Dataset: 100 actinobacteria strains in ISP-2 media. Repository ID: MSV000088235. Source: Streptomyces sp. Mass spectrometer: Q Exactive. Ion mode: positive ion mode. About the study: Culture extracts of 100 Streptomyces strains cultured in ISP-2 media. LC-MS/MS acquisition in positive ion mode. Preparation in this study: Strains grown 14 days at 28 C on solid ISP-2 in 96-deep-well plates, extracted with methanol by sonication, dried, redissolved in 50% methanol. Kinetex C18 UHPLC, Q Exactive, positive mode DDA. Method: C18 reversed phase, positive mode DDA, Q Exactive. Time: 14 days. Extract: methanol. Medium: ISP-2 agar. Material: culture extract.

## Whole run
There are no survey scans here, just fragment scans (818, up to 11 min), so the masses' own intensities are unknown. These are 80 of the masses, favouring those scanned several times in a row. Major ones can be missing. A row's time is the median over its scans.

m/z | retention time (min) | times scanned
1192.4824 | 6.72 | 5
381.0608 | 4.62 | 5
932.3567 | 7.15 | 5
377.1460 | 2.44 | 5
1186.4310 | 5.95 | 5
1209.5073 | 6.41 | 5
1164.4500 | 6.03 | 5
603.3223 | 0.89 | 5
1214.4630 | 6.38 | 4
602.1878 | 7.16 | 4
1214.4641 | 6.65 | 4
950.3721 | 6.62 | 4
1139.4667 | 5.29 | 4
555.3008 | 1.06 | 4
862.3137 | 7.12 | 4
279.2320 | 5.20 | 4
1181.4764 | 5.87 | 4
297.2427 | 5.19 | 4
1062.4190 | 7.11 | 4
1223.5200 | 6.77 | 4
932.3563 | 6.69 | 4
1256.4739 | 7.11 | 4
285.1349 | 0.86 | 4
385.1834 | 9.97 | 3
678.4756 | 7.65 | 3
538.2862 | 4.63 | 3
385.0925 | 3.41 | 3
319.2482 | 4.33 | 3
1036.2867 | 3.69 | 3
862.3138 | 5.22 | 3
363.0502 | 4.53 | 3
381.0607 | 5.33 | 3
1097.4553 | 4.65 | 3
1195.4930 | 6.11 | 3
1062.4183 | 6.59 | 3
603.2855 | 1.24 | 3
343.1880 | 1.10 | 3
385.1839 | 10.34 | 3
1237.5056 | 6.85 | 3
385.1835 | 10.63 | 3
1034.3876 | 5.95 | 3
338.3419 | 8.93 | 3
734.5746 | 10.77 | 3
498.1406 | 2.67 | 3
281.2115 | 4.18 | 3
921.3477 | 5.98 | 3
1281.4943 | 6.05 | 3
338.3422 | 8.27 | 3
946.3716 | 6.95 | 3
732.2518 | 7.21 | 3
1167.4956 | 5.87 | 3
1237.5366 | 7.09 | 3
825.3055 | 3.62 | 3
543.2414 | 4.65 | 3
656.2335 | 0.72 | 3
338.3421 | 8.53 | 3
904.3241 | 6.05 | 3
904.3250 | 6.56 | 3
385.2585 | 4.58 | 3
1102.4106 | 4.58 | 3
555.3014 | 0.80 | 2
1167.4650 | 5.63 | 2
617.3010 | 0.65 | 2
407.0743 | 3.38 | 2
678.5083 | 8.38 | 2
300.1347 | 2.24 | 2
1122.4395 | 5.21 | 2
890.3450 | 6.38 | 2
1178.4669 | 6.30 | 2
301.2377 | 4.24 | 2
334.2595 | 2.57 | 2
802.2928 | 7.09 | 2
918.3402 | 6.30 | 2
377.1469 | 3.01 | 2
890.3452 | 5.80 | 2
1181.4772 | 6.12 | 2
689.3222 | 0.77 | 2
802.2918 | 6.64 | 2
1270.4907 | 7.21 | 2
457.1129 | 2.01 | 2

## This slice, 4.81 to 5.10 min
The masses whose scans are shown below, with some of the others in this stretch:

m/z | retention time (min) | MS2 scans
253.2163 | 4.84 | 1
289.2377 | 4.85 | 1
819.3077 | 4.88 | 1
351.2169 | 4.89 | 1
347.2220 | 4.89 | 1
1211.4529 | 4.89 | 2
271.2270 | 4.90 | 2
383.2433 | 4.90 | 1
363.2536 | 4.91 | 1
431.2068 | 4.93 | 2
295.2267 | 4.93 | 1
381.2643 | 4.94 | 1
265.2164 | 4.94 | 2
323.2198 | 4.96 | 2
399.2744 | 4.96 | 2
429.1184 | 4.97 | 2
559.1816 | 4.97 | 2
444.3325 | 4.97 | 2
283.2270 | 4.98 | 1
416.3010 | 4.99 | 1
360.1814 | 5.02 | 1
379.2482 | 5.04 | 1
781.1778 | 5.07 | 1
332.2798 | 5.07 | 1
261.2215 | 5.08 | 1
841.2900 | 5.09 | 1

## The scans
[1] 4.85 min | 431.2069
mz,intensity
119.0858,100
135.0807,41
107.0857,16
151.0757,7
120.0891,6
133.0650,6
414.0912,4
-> Ion formula probably C24H31O7+.
Peak formulas, by exact mass:
107.0857 C8H11+
119.0858 C9H11+
133.0650 C9H9O+
135.0807 C9H11O+
151.0757 C9H11O2+

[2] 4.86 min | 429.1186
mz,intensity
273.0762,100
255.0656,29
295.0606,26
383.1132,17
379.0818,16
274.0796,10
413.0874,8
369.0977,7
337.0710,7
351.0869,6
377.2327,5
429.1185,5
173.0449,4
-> Likely formula C22H20O9 ([M+H]+, ion C22H21O9+).
Peak formulas, by exact mass:
173.0449 C7H9O5+
255.0656 C15H11O4+ loss of C7H10O5
273.0762 C15H13O5+ loss of C7H8O4
295.0606 C17H11O5+ loss of C5H10O4
337.0710 C19H13O6+ loss of C3H8O3
351.0869 C20H15O6+ loss of C2H6O3
369.0977 C20H17O7+ loss of C2H4O2
379.0818 C21H15O7+
383.1132 C21H19O7+ loss of CH2O2
413.0874 C21H17O9+ loss of CH4
429.1185 precursor
Possible structures for C22H20O9 [M+H]+ (probability):
0.17 Chromocycline, COC1C(O)=C(C(C)=O)C(=O)C2(O)C(=O)c3c(cc4cc(O)c(C)c(O)c4c3O)CC12
0.83 something else

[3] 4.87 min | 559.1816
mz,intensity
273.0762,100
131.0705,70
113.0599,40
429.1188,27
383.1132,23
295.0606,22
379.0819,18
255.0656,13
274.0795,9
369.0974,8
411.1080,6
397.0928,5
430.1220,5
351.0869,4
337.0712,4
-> Likely formula C28H30O12 ([M+H]+, ion C28H31O12+).
Peak formulas, by exact mass:
113.0599 C6H9O2+
131.0705 C6H11O3+
255.0656 C15H11O4+
273.0762 C15H13O5+
295.0606 C17H11O5+
351.0869 C20H15O6+
369.0974 C20H17O7+ loss of C8H14O5
379.0819 C21H15O7+ loss of C7H16O5
383.1132 C21H19O7+ loss of C7H12O5
397.0928 C21H17O8+ loss of C7H14O4
411.1080 C22H19O8+ loss of C6H12O4
429.1188 C22H21O9+ loss of C6H10O3

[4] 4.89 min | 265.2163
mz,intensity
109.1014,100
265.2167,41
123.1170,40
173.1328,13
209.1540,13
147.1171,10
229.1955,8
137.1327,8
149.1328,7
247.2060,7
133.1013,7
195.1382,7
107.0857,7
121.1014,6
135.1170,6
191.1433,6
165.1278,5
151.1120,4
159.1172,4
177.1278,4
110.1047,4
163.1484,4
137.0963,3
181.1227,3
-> The ion is C17H29O2+.
Peak formulas, by exact mass:
107.0857 C8H11+ loss of C9H18O2
109.1014 C8H13+ loss of C9H16O2
121.1014 C9H13+ loss of C8H16O2
123.1170 C9H15+ loss of C8H14O2
133.1013 C10H13+ loss of C7H16O2
135.1170 C10H15+ loss of C7H14O2
137.1327 C10H17+ loss of C7H12O2
147.1171 C11H15+ loss of C6H14O2
149.1328 C11H17+ loss of C6H12O2
151.1120 C10H15O+ loss of C7H14O
163.1484 C12H19+ loss of C5H10O2
165.1278 C11H17O+ loss of C6H12O
177.1278 C12H17O+ loss of C5H12O
191.1433 C13H19O+ loss of C4H10O
195.1382 C12H19O2+ loss of C5H10
209.1540 C13H21O2+ loss of C4H8
229.1955 C17H25+ loss of 2 H2O
247.2060 C17H27O+ loss of H2O
265.2167 precursor

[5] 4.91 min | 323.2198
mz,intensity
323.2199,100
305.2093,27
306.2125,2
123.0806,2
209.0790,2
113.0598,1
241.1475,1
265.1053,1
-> Likely formula C17H32O4 ([M+Na]+, ion C17H32NaO4+).
Peak formulas, by exact mass:
113.0598 C6H9O2+
123.0806 C8H11O+
209.0790 C9H14NaO4+ loss of C8H18
305.2093 C17H30NaO3+ loss of H2O
323.2199 precursor

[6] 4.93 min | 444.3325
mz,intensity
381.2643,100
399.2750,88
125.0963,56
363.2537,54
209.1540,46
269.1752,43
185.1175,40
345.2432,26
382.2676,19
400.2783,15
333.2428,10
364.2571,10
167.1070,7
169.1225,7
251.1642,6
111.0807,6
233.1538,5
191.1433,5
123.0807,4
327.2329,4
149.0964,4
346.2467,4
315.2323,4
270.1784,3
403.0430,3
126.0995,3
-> Ion formula probably C24H46NO6+.
Peak formulas, by exact mass:
111.0807 C7H11O+
123.0807 C8H11O+
125.0963 C8H13O+
149.0964 C10H13O+
167.1070 C10H15O2+
169.1225 C10H17O2+
185.1175 C10H17O3+
191.1433 C13H19O+
209.1540 C13H21O2+
233.1538 C15H21O2+
269.1752 C15H25O4+ loss of C9H21NO2
327.2329 C22H31O2+
333.2428 C21H33O3+
345.2432 C22H33O3+
363.2537 C22H35O4+
381.2643 C22H37O5+
399.2750 C22H39O6+ loss of C2H7N

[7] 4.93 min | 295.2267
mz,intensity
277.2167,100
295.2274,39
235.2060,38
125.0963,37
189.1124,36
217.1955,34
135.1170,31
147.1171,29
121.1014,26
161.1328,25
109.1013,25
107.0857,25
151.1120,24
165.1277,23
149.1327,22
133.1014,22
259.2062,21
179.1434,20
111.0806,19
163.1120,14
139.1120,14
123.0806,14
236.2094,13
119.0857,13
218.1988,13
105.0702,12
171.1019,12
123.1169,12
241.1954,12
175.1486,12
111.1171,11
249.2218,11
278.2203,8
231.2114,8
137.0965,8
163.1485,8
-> The ion is C18H31O3+.
Peak formulas, by exact mass:
105.0702 C8H9+ loss of C10H22O3
107.0857 C8H11+ loss of C10H20O3
109.1013 C8H13+ loss of C10H18O3
111.0806 C7H11O+ loss of C11H20O2
111.1171 C8H15+ loss of C10H16O3
119.0857 C9H11+ loss of C9H20O3
121.1014 C9H13+ loss of C9H18O3
123.0806 C8H11O+ loss of C10H20O2
123.1169 C9H15+ loss of C9H16O3
125.0963 C8H13O+ loss of C10H18O2
133.1014 C10H13+ loss of C8H18O3
135.1170 C10H15+ loss of C8H16O3
137.0965 C9H13O+ loss of C9H18O2
139.1120 C9H15O+ loss of C9H16O2
147.1171 C11H15+ loss of C7H16O3
149.1327 C11H17+ loss of C7H14O3
151.1120 C10H15O+ loss of C8H16O2
161.1328 C12H17+ loss of C6H14O3
163.1120 C11H15O+ loss of C7H16O2
163.1485 C12H19+ loss of C6H12O3
165.1277 C11H17O+ loss of C7H14O2
171.1019 C9H15O3+ loss of C9H16
175.1486 C13H19+ loss of C5H12O3
179.1434 C12H19O+ loss of C6H12O2
217.1955 C16H25+ loss of C2H6O3
231.2114 C17H27+ loss of CH2O2 + H2O
235.2060 C16H27O+ loss of C2H4O2
241.1954 C18H25+ loss of 3 H2O
249.2218 C17H29O+ loss of CH2O2
259.2062 C18H27O+ loss of 2 H2O
277.2167 C18H29O2+ loss of H2O
295.2274 precursor

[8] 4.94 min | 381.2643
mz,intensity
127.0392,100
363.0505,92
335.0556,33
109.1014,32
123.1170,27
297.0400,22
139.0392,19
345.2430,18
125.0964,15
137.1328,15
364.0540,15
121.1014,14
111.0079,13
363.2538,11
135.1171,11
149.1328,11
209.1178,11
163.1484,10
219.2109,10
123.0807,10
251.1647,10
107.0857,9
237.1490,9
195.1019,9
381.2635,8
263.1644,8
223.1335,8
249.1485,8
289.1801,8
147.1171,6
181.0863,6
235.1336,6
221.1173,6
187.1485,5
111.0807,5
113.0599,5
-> Ion formula probably C22H37O5+.
Peak formulas, by exact mass:
107.0857 C8H11+
109.1014 C8H13+
111.0079 C5H3O3+
111.0807 C7H11O+
113.0599 C6H9O2+
121.1014 C9H13+
123.0807 C8H11O+
123.1170 C9H15+
125.0964 C8H13O+
127.0392 C6H7O3+
135.1171 C10H15+
137.1328 C10H17+
139.0392 C7H7O3+
147.1171 C11H15+
149.1328 C11H17+
163.1484 C12H19+
181.0863 C10H13O3+
187.1485 C14H19+ loss of C8H18O5
195.1019 C11H15O3+ loss of C11H22O2
209.1178 C12H17O3+ loss of C10H20O2
219.2109 C16H27+ loss of C6H10O5
221.1173 C13H17O3+ loss of C9H20O2
223.1335 C13H19O3+ loss of C9H18O2
235.1336 C14H19O3+ loss of C8H18O2
237.1490 C14H21O3+ loss of C8H16O2
249.1485 C15H21O3+ loss of C7H16O2
251.1647 C15H23O3+ loss of C7H14O2
263.1644 C16H23O3+ loss of C6H14O2
345.2430 C22H33O3+ loss of 2 H2O
363.2538 C22H35O4+ loss of H2O
381.2635 precursor
Possible structures for C22H36O5 [M+H]+ (probability):
0.18 4-hydroxy-6-(17-hydroxy-2-oxoheptadecyl)pyran-2-one, O=C(CCCCCCCCCCCCCCCO)Cc1cc(O)cc(=O)o1
0.03 Squamostolide, CC1C=C(CCCCCCCCCCCCC(O)C2CCC(=O)O2)C(=O)O1
0.79 something else

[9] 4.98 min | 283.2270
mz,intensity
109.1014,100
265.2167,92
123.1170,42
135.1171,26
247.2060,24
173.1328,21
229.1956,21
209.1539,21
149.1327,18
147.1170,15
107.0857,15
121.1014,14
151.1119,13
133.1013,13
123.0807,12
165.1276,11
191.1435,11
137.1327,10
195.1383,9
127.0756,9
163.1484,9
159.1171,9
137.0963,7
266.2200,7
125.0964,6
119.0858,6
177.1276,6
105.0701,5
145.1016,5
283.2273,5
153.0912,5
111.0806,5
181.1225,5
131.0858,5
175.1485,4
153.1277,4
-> The ion is C17H31O3+.
Peak formulas, by exact mass:
105.0701 C8H9+
107.0857 C8H11+ loss of C9H20O3
109.1014 C8H13+ loss of C9H18O3
111.0806 C7H11O+ loss of C10H20O2
119.0858 C9H11+
121.1014 C9H13+ loss of C8H18O3
123.0807 C8H11O+ loss of C9H20O2
123.1170 C9H15+ loss of C8H16O3
125.0964 C8H13O+ loss of C9H18O2
127.0756 C7H11O2+ loss of C10H20O
131.0858 C10H11+
133.1013 C10H13+
135.1171 C10H15+ loss of C7H16O3
137.0963 C9H13O+ loss of C8H18O2
137.1327 C10H17+ loss of C7H14O3
145.1016 C11H13+
147.1170 C11H15+
149.1327 C11H17+ loss of C6H14O3
151.1119 C10H15O+ loss of C7H16O2
153.0912 C9H13O2+ loss of C8H18O
153.1277 C10H17O+ loss of C7H14O2
163.1484 C12H19+ loss of C5H12O3
165.1276 C11H17O+ loss of C6H14O2
181.1225 C11H17O2+ loss of C6H14O
195.1383 C12H19O2+ loss of C5H12O
209.1539 C13H21O2+ loss of C4H10O
229.1956 C17H25+ loss of 3 H2O
247.2060 C17H27O+ loss of 2 H2O
265.2167 C17H29O2+ loss of H2O
283.2273 precursor

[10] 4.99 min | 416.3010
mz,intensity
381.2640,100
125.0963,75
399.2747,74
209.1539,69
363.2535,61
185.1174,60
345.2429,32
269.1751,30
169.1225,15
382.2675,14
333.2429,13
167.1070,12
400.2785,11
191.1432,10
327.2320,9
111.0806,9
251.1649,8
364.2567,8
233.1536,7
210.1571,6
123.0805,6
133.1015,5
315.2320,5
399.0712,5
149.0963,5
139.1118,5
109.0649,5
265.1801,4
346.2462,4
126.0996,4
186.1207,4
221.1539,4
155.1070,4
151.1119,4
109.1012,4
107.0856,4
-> Likely formula C22H38O6 ([M+NH4]+, ion C22H42NO6+).
Peak formulas, by exact mass:
109.0649 C7H9O+
111.0806 C7H11O+
123.0805 C8H11O+
125.0963 C8H13O+
133.1015 C10H13+
139.1118 C9H15O+
149.0963 C10H13O+
155.1070 C9H15O2+
167.1070 C10H15O2+
169.1225 C10H17O2+
185.1174 C10H17O3+
191.1432 C13H19O+
209.1539 C13H21O2+
221.1539 C14H21O2+
269.1751 C15H25O4+ loss of C7H17NO2
315.2320 C21H31O2+
327.2320 C22H31O2+
333.2429 C21H33O3+
345.2429 C22H33O3+
363.2535 C22H35O4+ loss of 2 H2O + NH3
381.2640 C22H37O5+ loss of H2O + NH3
399.2747 C22H39O6+ loss of NH3

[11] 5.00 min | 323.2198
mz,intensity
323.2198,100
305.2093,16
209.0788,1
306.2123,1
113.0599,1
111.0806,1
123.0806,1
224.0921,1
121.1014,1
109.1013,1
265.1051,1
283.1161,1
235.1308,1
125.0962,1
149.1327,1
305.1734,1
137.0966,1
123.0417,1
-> Likely formula C17H32O4 ([M+Na]+, ion C17H32NaO4+).
Peak formulas, by exact mass:
109.1013 C8H13+
111.0806 C7H11O+
113.0599 C6H9O2+
121.1014 C9H13+
123.0806 C8H11O+
209.0788 C9H14NaO4+ loss of C8H18
305.2093 C17H30NaO3+ loss of H2O
323.2198 precursor

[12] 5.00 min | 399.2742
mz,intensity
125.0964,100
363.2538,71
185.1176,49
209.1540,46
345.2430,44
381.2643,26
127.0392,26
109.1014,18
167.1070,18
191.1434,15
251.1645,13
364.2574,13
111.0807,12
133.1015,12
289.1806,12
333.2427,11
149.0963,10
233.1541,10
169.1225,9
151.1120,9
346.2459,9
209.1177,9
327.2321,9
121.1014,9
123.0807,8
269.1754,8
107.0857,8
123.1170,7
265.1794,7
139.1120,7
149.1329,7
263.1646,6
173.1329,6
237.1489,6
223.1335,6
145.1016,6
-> Comes out with scan 10, and the two masses fit one molecule, C22H38O6, as [M+NH4]+ there and [M+H]+ here. So this ion is probably C22H39O6+.
Peak formulas, by exact mass:
107.0857 C8H11+
109.1014 C8H13+
111.0807 C7H11O+
121.1014 C9H13+
123.0807 C8H11O+
123.1170 C9H15+
125.0964 C8H13O+
127.0392 C6H7O3+
133.1015 C10H13+
139.1120 C9H15O+
145.1016 C11H13+
149.0963 C10H13O+
149.1329 C11H17+
151.1120 C10H15O+
167.1070 C10H15O2+
169.1225 C10H17O2+
173.1329 C13H17+
185.1176 C10H17O3+
191.1434 C13H19O+
209.1177 C12H17O3+ loss of C10H22O3
209.1540 C13H21O2+ loss of C9H18O4
223.1335 C13H19O3+ loss of C9H20O3
237.1489 C14H21O3+ loss of C8H18O3
251.1645 C15H23O3+ loss of C7H16O3
265.1794 C16H25O3+ loss of C6H14O3
269.1754 C15H25O4+ loss of C7H14O2
327.2321 C22H31O2+
333.2427 C21H33O3+
345.2430 C22H33O3+ loss of 3 H2O
363.2538 C22H35O4+ loss of 2 H2O
381.2643 C22H37O5+ loss of H2O

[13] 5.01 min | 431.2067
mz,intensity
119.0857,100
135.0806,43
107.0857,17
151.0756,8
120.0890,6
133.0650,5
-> Ion formula probably C24H31O7+.
Peak formulas, by exact mass:
107.0857 C8H11+
119.0857 C9H11+
133.0650 C9H9O+
135.0806 C9H11O+
151.0756 C9H11O2+

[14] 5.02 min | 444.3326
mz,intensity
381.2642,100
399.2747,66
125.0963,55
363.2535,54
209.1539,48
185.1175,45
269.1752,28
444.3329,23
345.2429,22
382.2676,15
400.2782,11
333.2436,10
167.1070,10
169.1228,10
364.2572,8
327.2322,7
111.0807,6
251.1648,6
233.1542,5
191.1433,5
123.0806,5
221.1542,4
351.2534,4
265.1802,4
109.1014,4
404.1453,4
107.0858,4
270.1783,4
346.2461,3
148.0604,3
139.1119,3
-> Ion formula probably C24H46NO6+.
Peak formulas, by exact mass:
111.0807 C7H11O+
123.0806 C8H11O+
125.0963 C8H13O+
167.1070 C10H15O2+
169.1228 C10H17O2+
185.1175 C10H17O3+
191.1433 C13H19O+
209.1539 C13H21O2+
221.1542 C14H21O2+
233.1542 C15H21O2+
269.1752 C15H25O4+ loss of C9H21NO2
327.2322 C22H31O2+
333.2436 C21H33O3+
345.2429 C22H33O3+
351.2534 C21H35O4+
363.2535 C22H35O4+
381.2642 C22H37O5+
399.2747 C22H39O6+ loss of C2H7N
444.3329 precursor

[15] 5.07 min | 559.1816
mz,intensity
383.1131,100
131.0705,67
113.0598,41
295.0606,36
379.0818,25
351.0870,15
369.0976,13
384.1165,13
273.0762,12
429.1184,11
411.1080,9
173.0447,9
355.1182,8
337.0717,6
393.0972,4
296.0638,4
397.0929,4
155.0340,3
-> Likely formula C28H30O12 ([M+H]+, ion C28H31O12+).
Peak formulas, by exact mass:
113.0598 C6H9O2+
131.0705 C6H11O3+
173.0447 C7H9O5+
273.0762 C15H13O5+
295.0606 C17H11O5+
337.0717 C19H13O6+
351.0870 C20H15O6+
355.1182 C20H19O6+
369.0976 C20H17O7+ loss of C8H14O5
379.0818 C21H15O7+ loss of C7H16O5
383.1131 C21H19O7+ loss of C7H12O5
393.0972 C22H17O7+ loss of C6H14O5
411.1080 C22H19O8+ loss of C6H12O4
429.1184 C22H21O9+ loss of C6H10O3

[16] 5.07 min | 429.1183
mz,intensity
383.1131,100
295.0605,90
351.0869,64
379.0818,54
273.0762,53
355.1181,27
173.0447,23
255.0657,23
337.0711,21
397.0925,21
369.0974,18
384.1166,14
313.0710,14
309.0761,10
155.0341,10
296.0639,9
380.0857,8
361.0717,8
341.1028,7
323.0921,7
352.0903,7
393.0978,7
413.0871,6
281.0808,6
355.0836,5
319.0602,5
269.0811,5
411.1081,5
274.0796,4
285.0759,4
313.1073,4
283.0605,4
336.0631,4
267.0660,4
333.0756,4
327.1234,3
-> The ion is C22H21O9+.
Peak formulas, by exact mass:
155.0341 C7H7O4+
173.0447 C7H9O5+
255.0657 C15H11O4+ loss of C7H10O5
269.0811 C16H13O4+ loss of C6H8O5
273.0762 C15H13O5+ loss of C7H8O4
281.0808 C17H13O4+ loss of C5H8O5
283.0605 C16H11O5+ loss of C6H10O4
285.0759 C16H13O5+ loss of C6H8O4
295.0605 C17H11O5+ loss of C5H10O4
309.0761 C18H13O5+ loss of C4H8O4
313.0710 C17H13O6+ loss of C5H8O3
313.1073 C18H17O5+ loss of C4H4O4
319.0602 C19H11O5+
323.0921 C19H15O5+ loss of C3H6O4
337.0711 C19H13O6+ loss of C3H8O3
341.1028 C19H17O6+ loss of C3H4O3
351.0869 C20H15O6+ loss of C2H6O3
355.1181 C20H19O6+ loss of C2H2O3
361.0717 C21H13O6+
369.0974 C20H17O7+ loss of C2H4O2
379.0818 C21H15O7+
383.1131 C21H19O7+ loss of CH2O2
393.0978 C22H17O7+ loss of 2 H2O
397.0925 C21H17O8+ loss of CH4O
411.1081 C22H19O8+ loss of H2O
413.0871 C21H17O9+ loss of CH4

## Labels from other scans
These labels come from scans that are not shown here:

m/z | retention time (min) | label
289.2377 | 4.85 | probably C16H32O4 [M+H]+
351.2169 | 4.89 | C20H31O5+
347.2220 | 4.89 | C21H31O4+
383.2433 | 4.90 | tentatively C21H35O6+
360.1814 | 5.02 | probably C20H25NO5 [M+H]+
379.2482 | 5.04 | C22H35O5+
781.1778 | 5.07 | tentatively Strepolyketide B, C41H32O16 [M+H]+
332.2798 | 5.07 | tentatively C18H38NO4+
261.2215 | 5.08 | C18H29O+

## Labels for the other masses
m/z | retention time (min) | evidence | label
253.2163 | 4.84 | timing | probably [M+H-2H2O]+ of the molecule that gives 289.2377 (C16H32O4)
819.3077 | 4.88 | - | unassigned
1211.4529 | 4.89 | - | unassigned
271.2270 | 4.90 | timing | probably [M+H-H2O]+ of the molecule that gives 289.2377 (C16H32O4)
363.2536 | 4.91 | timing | probably [M+H-2H2O]+ of the molecule that gives 416.3010 (C22H38O6)
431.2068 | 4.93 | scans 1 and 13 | tentatively C24H31O7+
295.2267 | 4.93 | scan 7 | C18H31O3+
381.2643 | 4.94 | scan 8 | tentatively C22H37O5+
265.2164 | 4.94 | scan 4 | C17H29O2+
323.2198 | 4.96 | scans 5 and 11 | probably C17H32O4 [M+Na]+
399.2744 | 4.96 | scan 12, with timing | probably [M+H]+ of the molecule that gives 416.3010 (C22H38O6)
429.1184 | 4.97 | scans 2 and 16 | probably C22H20O9 [M+H]+
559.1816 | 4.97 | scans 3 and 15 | probably C28H30O12 [M+H]+
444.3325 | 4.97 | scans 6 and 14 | tentatively C24H46NO6+
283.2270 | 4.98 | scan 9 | C17H31O3+
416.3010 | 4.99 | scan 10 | probably C22H38O6 [M+NH4]+
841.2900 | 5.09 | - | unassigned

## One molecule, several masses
- At 4.85 min, 3 masses probably come from one molecule, C16H32O4: 289.2377 [M+H]+, 271.2270 [M+H-H2O]+ and 253.2163 [M+H-2H2O]+.
- At 4.99 min, 3 masses probably come from one molecule, C22H38O6: 416.3010 [M+NH4]+, 399.2744 [M+H]+ and 363.2536 [M+H-2H2O]+.